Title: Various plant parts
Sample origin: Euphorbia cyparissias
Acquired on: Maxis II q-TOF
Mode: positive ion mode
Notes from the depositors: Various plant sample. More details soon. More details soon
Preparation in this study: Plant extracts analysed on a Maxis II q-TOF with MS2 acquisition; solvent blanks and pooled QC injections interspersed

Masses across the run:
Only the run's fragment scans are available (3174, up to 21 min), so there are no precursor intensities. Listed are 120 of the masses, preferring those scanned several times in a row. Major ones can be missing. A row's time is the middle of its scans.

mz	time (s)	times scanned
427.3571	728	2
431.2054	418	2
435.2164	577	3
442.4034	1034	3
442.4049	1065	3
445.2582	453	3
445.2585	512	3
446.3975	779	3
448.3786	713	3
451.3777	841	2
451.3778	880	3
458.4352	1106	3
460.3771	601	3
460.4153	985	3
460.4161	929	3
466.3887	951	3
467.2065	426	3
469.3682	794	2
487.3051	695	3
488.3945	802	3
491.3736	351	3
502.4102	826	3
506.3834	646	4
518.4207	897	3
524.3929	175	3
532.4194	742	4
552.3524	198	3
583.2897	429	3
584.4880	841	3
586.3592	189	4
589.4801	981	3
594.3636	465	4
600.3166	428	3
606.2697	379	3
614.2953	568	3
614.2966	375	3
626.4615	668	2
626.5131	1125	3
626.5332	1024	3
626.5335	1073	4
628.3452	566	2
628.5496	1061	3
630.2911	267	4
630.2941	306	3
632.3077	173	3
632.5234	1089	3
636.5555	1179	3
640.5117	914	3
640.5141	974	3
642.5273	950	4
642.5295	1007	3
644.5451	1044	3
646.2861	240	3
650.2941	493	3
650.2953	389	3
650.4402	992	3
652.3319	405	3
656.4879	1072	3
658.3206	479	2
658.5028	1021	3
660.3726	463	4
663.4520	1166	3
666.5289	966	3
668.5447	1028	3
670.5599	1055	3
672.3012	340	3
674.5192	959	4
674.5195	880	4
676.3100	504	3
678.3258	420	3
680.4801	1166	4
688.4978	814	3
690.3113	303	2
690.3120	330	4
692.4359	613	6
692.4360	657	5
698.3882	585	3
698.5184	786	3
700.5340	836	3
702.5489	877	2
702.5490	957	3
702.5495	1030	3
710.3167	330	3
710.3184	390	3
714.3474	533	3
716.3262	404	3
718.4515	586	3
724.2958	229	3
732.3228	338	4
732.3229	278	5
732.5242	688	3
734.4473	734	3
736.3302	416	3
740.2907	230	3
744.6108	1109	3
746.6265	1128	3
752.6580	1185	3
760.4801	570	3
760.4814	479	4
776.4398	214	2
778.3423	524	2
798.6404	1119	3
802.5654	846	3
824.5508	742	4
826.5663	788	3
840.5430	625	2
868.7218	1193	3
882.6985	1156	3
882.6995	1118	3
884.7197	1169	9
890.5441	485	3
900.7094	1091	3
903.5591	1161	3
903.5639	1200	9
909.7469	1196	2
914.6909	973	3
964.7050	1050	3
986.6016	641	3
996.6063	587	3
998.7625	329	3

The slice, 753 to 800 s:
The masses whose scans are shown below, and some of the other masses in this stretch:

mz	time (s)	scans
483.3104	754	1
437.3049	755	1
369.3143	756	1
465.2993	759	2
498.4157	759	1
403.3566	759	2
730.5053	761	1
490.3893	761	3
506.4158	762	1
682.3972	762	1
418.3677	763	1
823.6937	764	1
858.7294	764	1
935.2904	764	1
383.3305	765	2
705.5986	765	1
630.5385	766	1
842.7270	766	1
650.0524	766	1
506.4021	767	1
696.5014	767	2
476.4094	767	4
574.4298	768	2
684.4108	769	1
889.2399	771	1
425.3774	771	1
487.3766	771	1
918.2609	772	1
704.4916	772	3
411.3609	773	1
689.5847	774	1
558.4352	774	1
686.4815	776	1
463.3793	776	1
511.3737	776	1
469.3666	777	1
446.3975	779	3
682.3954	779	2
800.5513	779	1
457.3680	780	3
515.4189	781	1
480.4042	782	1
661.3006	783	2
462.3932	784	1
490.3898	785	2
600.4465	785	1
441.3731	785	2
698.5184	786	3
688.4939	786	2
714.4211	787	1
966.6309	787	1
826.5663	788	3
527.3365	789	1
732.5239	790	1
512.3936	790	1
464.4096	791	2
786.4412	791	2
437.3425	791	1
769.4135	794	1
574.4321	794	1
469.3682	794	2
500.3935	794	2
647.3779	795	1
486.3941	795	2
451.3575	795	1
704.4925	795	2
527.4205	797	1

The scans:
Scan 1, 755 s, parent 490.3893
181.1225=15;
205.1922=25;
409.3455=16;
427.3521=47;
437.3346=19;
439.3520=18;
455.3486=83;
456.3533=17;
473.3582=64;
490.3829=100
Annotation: Best ion formula, uncertain: C30H52NO4+. Confidence 0.81.
Assigned peaks:
  181.1225: C11H17O2+
  409.3455: C29H45O+
  427.3521: C29H47O2+ (loss of CH5NO2)
  455.3486: C30H47O3+ (loss of H2O + NH3)
  473.3582: C30H49O4+ (loss of NH3)
  490.3829: C30H52NO4+ precursor

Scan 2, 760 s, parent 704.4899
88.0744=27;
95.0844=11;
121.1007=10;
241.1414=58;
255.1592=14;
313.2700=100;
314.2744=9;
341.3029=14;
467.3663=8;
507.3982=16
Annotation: Best ion formula, uncertain: C37H70NO11+. A better scan would help confirm this. Confidence 0.54.
Assigned peaks:
  95.0844: C7H11+
  241.1414: C13H21O4+
  255.1592: C14H23O4+
  313.2700: C19H37O3+
  341.3029: C21H41O3+
  507.3982: C31H55O5+ (loss of C6H15NO6)

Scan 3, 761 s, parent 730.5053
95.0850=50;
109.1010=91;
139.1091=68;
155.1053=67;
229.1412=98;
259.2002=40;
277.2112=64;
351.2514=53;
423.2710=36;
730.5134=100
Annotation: Composition C39H72NO11+; not identified further. Confidence 0.97.
Assigned peaks:
  95.0850: C7H11+
  109.1010: C8H13+
  155.1053: C9H15O2+
  229.1412: C12H21O4+
  351.2514: C21H35O4+
  423.2710: C24H39O6+
  730.5134: C39H72NO11+ precursor

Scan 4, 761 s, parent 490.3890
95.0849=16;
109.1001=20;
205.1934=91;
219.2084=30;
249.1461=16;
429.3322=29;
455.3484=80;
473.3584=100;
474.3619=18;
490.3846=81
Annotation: C30H52NO4+; most likely C30H48O4 as [M+NH4]+. No structure assigned. Confidence 0.98.
Assigned peaks:
  95.0849: C7H11+
  109.1001: C8H13+
  205.1934: C15H25+
  219.2084: C16H27+
  249.1461: C15H21O3+
  429.3322: C28H45O3+ (loss of C2H7NO)
  455.3484: C30H47O3+ (loss of H2O + NH3)
  473.3584: C30H49O4+ (loss of NH3)
  490.3846: C30H52NO4+ precursor

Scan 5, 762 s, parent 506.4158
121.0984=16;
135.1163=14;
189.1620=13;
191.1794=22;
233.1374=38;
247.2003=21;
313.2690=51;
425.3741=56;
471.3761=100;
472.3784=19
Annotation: Best ion formula, uncertain: C31H56NO4+. A better scan would help confirm this.

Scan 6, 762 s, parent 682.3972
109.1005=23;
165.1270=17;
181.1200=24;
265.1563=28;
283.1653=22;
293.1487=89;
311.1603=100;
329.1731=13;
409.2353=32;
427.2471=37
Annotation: Best ion formula, uncertain: C39H56NO9+. Confidence 0.55.
Assigned peaks:
  109.1005: C8H13+
  165.1270: C11H17O+
  181.1200: C11H17O2+
  265.1563: C19H21O+
  283.1653: C19H23O2+
  311.1603: C20H23O3+
  329.1731: C20H25O4+
  409.2353: C26H33O4+
  427.2471: C26H35O5+

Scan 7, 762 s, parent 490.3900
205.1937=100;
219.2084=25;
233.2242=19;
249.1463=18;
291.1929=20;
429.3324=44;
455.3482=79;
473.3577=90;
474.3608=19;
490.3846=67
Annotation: C30H52NO4+; most likely C30H48O4 as [M+NH4]+. No structure assigned. Confidence 0.97.
Assigned peaks:
  205.1937: C15H25+
  219.2084: C16H27+
  233.2242: C17H29+
  249.1463: C15H21O3+
  291.1929: C18H27O3+ (loss of C12H25NO)
  429.3324: C28H45O3+ (loss of C2H7NO)
  455.3482: C30H47O3+ (loss of H2O + NH3)
  473.3577: C30H49O4+ (loss of NH3)
  490.3846: C30H52NO4+ precursor

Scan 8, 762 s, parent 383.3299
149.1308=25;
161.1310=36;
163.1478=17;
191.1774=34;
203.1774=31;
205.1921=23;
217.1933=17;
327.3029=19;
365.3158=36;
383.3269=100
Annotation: Composition C27H43O+; not identified further. Confidence 0.99.
Assigned peaks:
  149.1308: C11H17+
  161.1310: C12H17+
  163.1478: C12H19+
  191.1774: C14H23+ (loss of C13H20O)
  203.1774: C15H23+ (loss of C12H20O)
  217.1933: C16H25+ (loss of C11H18O)
  327.3029: C24H39+ (loss of C3H4O)
  365.3158: C27H41+ (loss of H2O)
  383.3269: C27H43O+ precursor

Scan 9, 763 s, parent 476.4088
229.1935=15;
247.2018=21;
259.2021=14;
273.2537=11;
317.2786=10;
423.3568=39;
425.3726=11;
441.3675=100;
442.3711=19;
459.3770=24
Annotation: C30H54NO3+; most likely C30H50O3 as [M+NH4]+. No structure assigned. Confidence 0.95.
Assigned peaks:
  229.1935: C17H25+
  259.2021: C18H27O+
  423.3568: C30H47O+ (loss of 2 H2O + NH3)
  441.3675: C30H49O2+ (loss of H2O + NH3)
  459.3770: C30H51O3+ (loss of NH3)

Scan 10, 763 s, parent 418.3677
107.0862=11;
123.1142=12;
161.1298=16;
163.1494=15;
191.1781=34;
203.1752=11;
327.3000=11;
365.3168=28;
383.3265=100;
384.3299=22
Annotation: C27H48NO2+; most likely C27H44O2 as [M+NH4]+. No structure assigned. Confidence 0.96.
Assigned peaks:
  107.0862: C8H11+
  163.1494: C12H19+
  191.1781: C14H23+
  365.3168: C27H41+ (loss of 2 H2O + NH3)
  383.3265: C27H43O+ (loss of H2O + NH3)

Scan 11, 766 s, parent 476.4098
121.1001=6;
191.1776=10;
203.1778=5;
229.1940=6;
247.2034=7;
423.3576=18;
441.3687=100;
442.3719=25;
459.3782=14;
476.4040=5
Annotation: C30H54NO3+; most likely C30H50O3 as [M+NH4]+. No structure assigned. Confidence 0.96.
Assigned peaks:
  191.1776: C14H23+
  203.1778: C15H23+
  229.1940: C17H25+
  247.2034: C17H27O+
  423.3576: C30H47O+ (loss of 2 H2O + NH3)
  441.3687: C30H49O2+ (loss of H2O + NH3)
  459.3782: C30H51O3+ (loss of NH3)
  476.4040: C30H54NO3+ precursor

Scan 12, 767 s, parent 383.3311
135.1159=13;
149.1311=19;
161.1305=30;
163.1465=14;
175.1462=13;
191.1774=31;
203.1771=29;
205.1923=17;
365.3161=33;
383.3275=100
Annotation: Composition C27H43O+; not identified further. Confidence 0.99.
Assigned peaks:
  135.1159: C10H15+
  149.1311: C11H17+
  161.1305: C12H17+
  163.1465: C12H19+
  175.1462: C13H19+
  191.1774: C14H23+ (loss of C13H20O)
  203.1771: C15H23+ (loss of C12H20O)
  205.1923: C15H25+ (loss of C12H18O)
  365.3161: C27H41+ (loss of H2O)
  383.3275: C27H43O+ precursor

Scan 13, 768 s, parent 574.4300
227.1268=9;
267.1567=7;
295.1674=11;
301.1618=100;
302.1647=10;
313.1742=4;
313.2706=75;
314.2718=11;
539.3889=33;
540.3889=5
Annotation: Best ion formula, uncertain: C31H60NO8+.
Assigned peaks:
  227.1268: C12H19O4+
  267.1567: C15H23O4+
  295.1674: C20H23O2+
  301.1618: C15H25O6+
  313.2706: C19H37O3+
  539.3889: C31H55O7+ (loss of H2O + NH3)
  540.3889: C30H54NO7+

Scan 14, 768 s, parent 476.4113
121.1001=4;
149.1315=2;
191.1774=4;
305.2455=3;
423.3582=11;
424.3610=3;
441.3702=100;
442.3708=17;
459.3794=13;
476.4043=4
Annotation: C30H54NO3+; most likely C30H50O3 as [M+NH4]+. No structure assigned. Confidence 0.94.
Assigned peaks:
  423.3582: C30H47O+ (loss of 2 H2O + NH3)
  441.3702: C30H49O2+ (loss of H2O + NH3)
  459.3794: C30H51O3+ (loss of NH3)
  476.4043: C30H54NO3+ precursor

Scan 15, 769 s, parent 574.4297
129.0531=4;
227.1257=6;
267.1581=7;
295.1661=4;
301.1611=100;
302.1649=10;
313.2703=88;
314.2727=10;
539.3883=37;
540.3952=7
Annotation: Best ion formula, uncertain: C31H60NO8+.
Assigned peaks:
  129.0531: C6H9O3+
  227.1257: C12H19O4+
  267.1581: C15H23O4+
  295.1661: C20H23O2+
  313.2703: C19H37O3+
  539.3883: C31H55O7+ (loss of H2O + NH3)

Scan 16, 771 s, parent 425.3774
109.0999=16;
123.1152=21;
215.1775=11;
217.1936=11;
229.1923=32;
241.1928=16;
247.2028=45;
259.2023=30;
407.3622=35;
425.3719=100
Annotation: Composition C30H49O+; not identified further. Confidence 1.00.
Assigned peaks:
  109.0999: C8H13+
  123.1152: C9H15+
  215.1775: C16H23+
  217.1936: C16H25+
  229.1923: C17H25+ (loss of C13H24O)
  241.1928: C18H25+ (loss of C12H24O)
  247.2028: C17H27O+ (loss of C13H22)
  259.2023: C18H27O+ (loss of C12H22)
  407.3622: C30H47+ (loss of H2O)
  425.3719: C30H49O+ precursor

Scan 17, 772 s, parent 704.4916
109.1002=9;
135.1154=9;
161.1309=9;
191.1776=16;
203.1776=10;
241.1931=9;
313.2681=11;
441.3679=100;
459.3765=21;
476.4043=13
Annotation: C37H70NO11+; most likely C37H66O11 as [M+NH4]+. No structure assigned.

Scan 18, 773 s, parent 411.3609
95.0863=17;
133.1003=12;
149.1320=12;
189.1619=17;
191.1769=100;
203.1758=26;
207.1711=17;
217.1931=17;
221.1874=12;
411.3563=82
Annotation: Composition C29H47O+; not identified further. Confidence 1.00. Class: Prenol lipids.
Assigned peaks:
  95.0863: C7H11+
  149.1320: C11H17+
  189.1619: C14H21+
  191.1769: C14H23+
  217.1931: C16H25+ (loss of C13H22O)
  221.1874: C15H25O+ (loss of C14H22)

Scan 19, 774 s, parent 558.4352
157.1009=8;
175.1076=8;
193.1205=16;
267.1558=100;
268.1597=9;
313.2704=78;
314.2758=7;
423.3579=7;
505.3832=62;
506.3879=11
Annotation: Best ion formula, uncertain: C31H60NO7+.
Assigned peaks:
  157.1009: C12H13+
  193.1205: C12H17O2+
  267.1558: C15H23O4+
  313.2704: C19H37O3+
  423.3579: C30H47O+
  505.3832: C31H53O5+ (loss of 2 H2O + NH3)

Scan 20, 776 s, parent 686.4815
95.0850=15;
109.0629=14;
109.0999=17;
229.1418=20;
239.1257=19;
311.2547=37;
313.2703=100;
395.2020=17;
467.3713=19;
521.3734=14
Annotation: Best ion formula, uncertain: C37H68NO10+. This ion alone may not settle the call. Confidence 0.81.
Assigned peaks:
  95.0850: C7H11+
  109.0629: C7H9O+
  109.0999: C8H13+
  229.1418: C12H21O4+
  239.1257: C13H19O4+
  311.2547: C19H35O3+
  313.2703: C19H37O3+
  467.3713: C28H51O5+
  521.3734: C27H53O9+ (loss of C10H15NO)

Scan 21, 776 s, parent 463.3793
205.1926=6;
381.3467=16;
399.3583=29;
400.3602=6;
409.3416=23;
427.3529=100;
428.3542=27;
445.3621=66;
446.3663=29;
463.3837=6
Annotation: C29H51O4+; most likely C29H50O4 as [M+H]+. No structure assigned. Confidence 0.96.
Assigned peaks:
  205.1926: C15H25+
  381.3467: C28H45+
  399.3583: C28H47O+ (loss of CH2O2 + H2O)
  409.3416: C29H45O+ (loss of 3 H2O)
  427.3529: C29H47O2+ (loss of 2 H2O)
  445.3621: C29H49O3+ (loss of H2O)

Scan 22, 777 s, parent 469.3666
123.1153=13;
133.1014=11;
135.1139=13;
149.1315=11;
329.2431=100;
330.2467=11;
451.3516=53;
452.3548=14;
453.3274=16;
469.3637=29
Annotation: Composition C31H49O3+; not identified further. Confidence 1.00.
Assigned peaks:
  123.1153: C9H15+
  149.1315: C11H17+
  329.2431: C22H33O2+ (loss of C9H16O)
  451.3516: C31H47O2+ (loss of H2O)
  469.3637: C31H49O3+ precursor

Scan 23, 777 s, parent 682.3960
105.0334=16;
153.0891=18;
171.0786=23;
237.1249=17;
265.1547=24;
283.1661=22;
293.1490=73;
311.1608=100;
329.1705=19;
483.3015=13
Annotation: Composition C39H56NO9+; not identified further. Confidence 0.99. Class: Prenol lipids.
Assigned peaks:
  105.0334: C7H5O+
  153.0891: C9H13O2+
  171.0786: C12H11O+
  237.1249: C17H17O+
  283.1661: C19H23O2+
  311.1608: C20H23O3+
  329.1705: C20H25O4+

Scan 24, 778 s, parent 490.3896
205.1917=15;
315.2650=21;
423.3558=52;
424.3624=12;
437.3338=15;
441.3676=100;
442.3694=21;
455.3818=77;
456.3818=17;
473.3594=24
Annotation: Best ion formula, uncertain: C30H52NO4+. Much of the strong signal is not assigned to this ion.

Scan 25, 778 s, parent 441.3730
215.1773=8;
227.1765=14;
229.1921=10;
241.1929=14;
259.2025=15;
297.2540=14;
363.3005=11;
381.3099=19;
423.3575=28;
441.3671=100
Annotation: C30H49O2+; most likely C30H48O2 as [M+H]+. No structure assigned. A better scan would help confirm this. Confidence 0.83.
Assigned peaks:
  215.1773: C16H23+
  227.1765: C17H23+
  229.1921: C17H25+
  241.1929: C18H25+
  259.2025: C18H27O+ (loss of C12H22O)
  297.2540: C22H33+ (loss of C8H16O2)
  363.3005: C27H39+
  381.3099: C27H41O+ (loss of C3H8O)
  423.3575: C30H47O+ (loss of H2O)
  441.3671: C30H49O2+ precursor
Candidates for C30H48O2 [M+H]+, with the chance of each:
  Soyaspongenol C, CC1(C)C=CC2(C)CCC3(C)C(=CCC4C5(C)CCC(O)C(C)(CO)C5CCC43C)C2C1 (0.04)
  11-oxo-beta-amyrin, CC1(C)CCC2(C)CCC3(C)C(=CC(=O)C4C5(C)CCC(O)C(C)(C)C5CCC43C)C2C1 (0.04)
  Betulinaldehyde, C=C(C)C1CCC2(C=O)CCC3(C)C(CCC4C5(C)CCC(O)C(C)(C)C5CCC43C)C12 (0.03)
  none of these (0.89)

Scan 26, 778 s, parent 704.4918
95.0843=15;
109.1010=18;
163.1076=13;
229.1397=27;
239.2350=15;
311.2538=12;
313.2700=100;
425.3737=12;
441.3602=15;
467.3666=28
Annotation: C37H70NO11+; most likely C37H66O11 as [M+NH4]+. No structure assigned. A better scan would help confirm this. Confidence 0.79.
Assigned peaks:
  95.0843: C7H11+
  109.1010: C8H13+
  239.2350: C16H31O+
  311.2538: C19H35O3+
  313.2700: C19H37O3+
  441.3602: C26H49O5+
  467.3666: C28H51O5+

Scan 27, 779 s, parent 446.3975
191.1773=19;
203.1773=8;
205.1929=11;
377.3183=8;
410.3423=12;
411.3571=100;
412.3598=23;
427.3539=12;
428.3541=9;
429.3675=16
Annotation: C29H52NO2+; most likely C29H48O2 as [M+NH4]+. No structure assigned. Confidence 0.82.
Assigned peaks:
  191.1773: C14H23+
  203.1773: C15H23+
  205.1929: C15H25+
  411.3571: C29H47O+ (loss of H2O + NH3)
  429.3675: C29H49O2+ (loss of NH3)

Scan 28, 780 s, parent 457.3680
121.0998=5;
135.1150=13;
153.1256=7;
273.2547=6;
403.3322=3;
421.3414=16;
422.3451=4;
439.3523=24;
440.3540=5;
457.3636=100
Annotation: C30H49O3+; most likely C30H48O3 as [M+H]+. No structure assigned. Confidence 0.87.
Assigned peaks:
  135.1150: C10H15+
  153.1256: C10H17O+
  273.2547: C20H33+ (loss of C10H16O3)
  403.3322: C30H43+ (loss of 3 H2O)
  421.3414: C30H45O+ (loss of 2 H2O)
  439.3523: C30H47O2+ (loss of H2O)
  457.3636: C30H49O3+ precursor

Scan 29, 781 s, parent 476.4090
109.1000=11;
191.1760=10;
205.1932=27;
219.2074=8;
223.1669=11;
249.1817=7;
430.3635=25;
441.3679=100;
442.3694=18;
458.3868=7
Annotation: Best ion formula, uncertain: C30H54NO3+. Confidence 0.74.
Assigned peaks:
  109.1000: C8H13+
  205.1932: C15H25+
  223.1669: C14H23O2+
  249.1817: C16H25O2+
  430.3635: C28H48NO2+ (loss of C2H6O)
  441.3679: C30H49O2+ (loss of H2O + NH3)

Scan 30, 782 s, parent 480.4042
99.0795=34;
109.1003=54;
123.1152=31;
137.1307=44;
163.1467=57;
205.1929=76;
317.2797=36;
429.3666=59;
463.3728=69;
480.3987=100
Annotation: C29H54NO4+; most likely C29H50O4 as [M+NH4]+. No structure assigned. Confidence 0.93.
Assigned peaks:
  99.0795: C6H11O+
  109.1003: C8H13+
  123.1152: C9H15+
  137.1307: C10H17+
  163.1467: C12H19+
  205.1929: C15H25+
  317.2797: C22H37O+ (loss of C7H17NO3)
  463.3728: C29H51O4+ (loss of NH3)
  480.3987: C29H54NO4+ precursor

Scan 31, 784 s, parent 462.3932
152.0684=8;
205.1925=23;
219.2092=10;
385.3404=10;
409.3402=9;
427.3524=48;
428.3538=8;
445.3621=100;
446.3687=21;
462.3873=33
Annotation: C29H52NO3+; most likely C29H48O3 as [M+NH4]+. No structure assigned. Confidence 0.96.
Assigned peaks:
  152.0684: C8H10NO2+
  205.1925: C15H25+
  219.2092: C16H27+
  427.3524: C29H47O2+ (loss of H2O + NH3)
  445.3621: C29H49O3+ (loss of NH3)

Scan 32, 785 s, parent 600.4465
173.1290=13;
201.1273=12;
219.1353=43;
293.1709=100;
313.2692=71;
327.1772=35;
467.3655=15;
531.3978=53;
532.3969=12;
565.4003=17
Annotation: Best ion formula, uncertain: C40H58NO3+. This ion alone may not settle the call.

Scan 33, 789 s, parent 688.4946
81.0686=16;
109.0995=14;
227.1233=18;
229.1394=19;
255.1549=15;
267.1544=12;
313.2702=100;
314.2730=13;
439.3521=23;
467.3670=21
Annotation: C37H70NO10+; most likely C37H66O10 as [M+NH4]+. No structure assigned. Confidence 0.81.
Assigned peaks:
  81.0686: C6H9+
  109.0995: C8H13+
  313.2702: C19H37O3+
  467.3670: C28H51O5+

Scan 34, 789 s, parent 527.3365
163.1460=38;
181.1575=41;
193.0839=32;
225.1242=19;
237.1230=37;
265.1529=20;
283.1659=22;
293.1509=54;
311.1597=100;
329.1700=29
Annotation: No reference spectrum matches. Candidate ion formulas, none certain: C27H47N2O8+, score 0.10.

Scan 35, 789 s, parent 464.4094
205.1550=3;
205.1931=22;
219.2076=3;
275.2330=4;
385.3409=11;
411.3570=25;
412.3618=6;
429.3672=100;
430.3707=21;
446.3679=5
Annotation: C29H54NO3+; most likely C29H50O3 as [M+NH4]+. No structure assigned. Confidence 0.93.
Assigned peaks:
  205.1931: C15H25+
  411.3570: C29H47O+ (loss of 2 H2O + NH3)
  429.3672: C29H49O2+ (loss of H2O + NH3)

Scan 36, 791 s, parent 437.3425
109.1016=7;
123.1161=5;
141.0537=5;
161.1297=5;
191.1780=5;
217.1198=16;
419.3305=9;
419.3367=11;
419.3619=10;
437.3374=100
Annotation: Composition C30H45O2+; not identified further. A better scan would help confirm this. Confidence 0.97.
Assigned peaks:
  109.1016: C8H13+
  123.1161: C9H15+
  191.1780: C14H23+
  217.1198: C14H17O2+
  419.3305: C30H43O+ (loss of H2O)
  437.3374: C30H45O2+ precursor

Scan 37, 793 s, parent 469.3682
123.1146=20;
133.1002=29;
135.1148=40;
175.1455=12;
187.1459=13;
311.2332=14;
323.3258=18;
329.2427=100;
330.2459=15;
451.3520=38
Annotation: Comes out with scan 35, and together they fit one molecule, C29H50O3, as [M+NH4]+ there and [M+Na]+ here. Without that clue: Composition C31H49O3+; not identified further.

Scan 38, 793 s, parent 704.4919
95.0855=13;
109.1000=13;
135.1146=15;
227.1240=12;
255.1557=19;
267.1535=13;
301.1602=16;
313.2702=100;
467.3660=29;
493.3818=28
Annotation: Best ion formula, uncertain: C37H70NO11+. A better scan would help confirm this. Confidence 0.70.
Assigned peaks:
  95.0855: C7H11+
  109.1000: C8H13+
  255.1557: C14H23O4+
  301.1602: C22H21O+
  313.2702: C19H37O3+

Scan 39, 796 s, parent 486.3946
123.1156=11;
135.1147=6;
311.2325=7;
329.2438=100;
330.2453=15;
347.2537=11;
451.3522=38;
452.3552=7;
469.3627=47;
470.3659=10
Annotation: C31H52NO3+; most likely C31H48O3 as [M+NH4]+. No structure assigned. Confidence 0.89.
Assigned peaks:
  123.1156: C9H15+
  135.1147: C10H15+
  329.2438: C22H33O2+ (loss of C9H19NO)
  347.2537: C22H35O3+ (loss of C9H17N)
  451.3522: C31H47O2+ (loss of H2O + NH3)
  469.3627: C31H49O3+ (loss of NH3)

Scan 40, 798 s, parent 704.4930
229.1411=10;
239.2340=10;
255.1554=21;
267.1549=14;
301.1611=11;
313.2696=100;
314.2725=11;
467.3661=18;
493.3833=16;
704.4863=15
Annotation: Best ion formula, uncertain: C37H70NO11+. A better scan would help confirm this. Confidence 0.69.
Assigned peaks:
  229.1411: C12H21O4+
  239.2340: C16H31O+
  313.2696: C19H37O3+
  493.3833: C30H53O5+
  704.4863: C37H70NO11+ precursor

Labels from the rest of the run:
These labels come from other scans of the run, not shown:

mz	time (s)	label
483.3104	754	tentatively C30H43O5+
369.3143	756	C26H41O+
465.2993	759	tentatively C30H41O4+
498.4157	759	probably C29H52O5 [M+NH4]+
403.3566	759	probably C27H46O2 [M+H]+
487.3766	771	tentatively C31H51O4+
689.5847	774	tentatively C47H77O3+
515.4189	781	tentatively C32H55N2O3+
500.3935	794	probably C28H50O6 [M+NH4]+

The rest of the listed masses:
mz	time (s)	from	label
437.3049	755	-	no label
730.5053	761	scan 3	C39H72NO11+
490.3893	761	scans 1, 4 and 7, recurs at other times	probably C30H48O4 [M+NH4]+ (perhaps background, or a peak's tail)
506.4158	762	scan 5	tentatively C31H56NO4+
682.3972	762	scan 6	tentatively C39H56NO9+
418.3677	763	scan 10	probably C27H44O2 [M+NH4]+
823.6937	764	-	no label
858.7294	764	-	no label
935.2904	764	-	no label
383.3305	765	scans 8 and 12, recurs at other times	C27H43O+ (perhaps background, or a peak's tail)
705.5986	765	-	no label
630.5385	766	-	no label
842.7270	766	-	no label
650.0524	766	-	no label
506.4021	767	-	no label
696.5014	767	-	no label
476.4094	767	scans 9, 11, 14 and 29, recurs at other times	probably C30H50O3 [M+NH4]+ (perhaps background, or a peak's tail)
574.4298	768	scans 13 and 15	tentatively C31H60NO8+
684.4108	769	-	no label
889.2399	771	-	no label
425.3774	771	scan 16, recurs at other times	C30H49O+ (perhaps background, or a peak's tail)
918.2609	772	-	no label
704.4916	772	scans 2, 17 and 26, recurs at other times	probably C37H66O11 [M+NH4]+ (perhaps background, or a peak's tail)
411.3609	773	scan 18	C29H47O+
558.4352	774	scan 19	tentatively C31H60NO7+
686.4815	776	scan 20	tentatively C37H68NO10+
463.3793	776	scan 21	probably C29H50O4 [M+H]+
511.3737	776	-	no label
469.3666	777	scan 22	C31H49O3+
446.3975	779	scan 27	probably C29H48O2 [M+NH4]+
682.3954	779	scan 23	C39H56NO9+
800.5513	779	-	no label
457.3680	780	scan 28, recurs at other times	probably C30H48O3 [M+H]+ (perhaps background, or a peak's tail)
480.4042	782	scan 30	probably C29H50O4 [M+NH4]+
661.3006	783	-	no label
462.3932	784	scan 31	probably C29H48O3 [M+NH4]+
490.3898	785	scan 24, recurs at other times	tentatively C30H52NO4+ (the spectrum may be mixed) (perhaps background, or a peak's tail)
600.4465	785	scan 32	tentatively C40H58NO3+
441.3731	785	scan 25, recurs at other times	probably C30H48O2 [M+H]+ (perhaps background, or a peak's tail)
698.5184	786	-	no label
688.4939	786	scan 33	probably C37H66O10 [M+NH4]+
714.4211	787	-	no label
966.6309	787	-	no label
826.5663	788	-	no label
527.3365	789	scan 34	no label
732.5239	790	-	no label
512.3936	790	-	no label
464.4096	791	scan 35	probably C29H50O3 [M+NH4]+
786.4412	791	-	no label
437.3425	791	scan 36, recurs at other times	probably C30H45O2+ (perhaps background, or a peak's tail)
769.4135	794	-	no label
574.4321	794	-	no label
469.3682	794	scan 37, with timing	probably C31H49O3+, though it may just be [M+Na]+ of the molecule that gives 464.4096 (C29H50O3)
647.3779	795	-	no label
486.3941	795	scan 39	probably C31H48O3 [M+NH4]+
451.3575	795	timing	probably [M+H-H2O]+ of the molecule that gives 486.3941 (C31H48O3)
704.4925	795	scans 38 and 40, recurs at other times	tentatively C37H70NO11+ (perhaps background, or a peak's tail)
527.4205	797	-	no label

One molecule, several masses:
- At 795 s, 2 masses probably come from one molecule, C31H48O3: 486.3941 [M+NH4]+ and 451.3575 [M+H-H2O]+.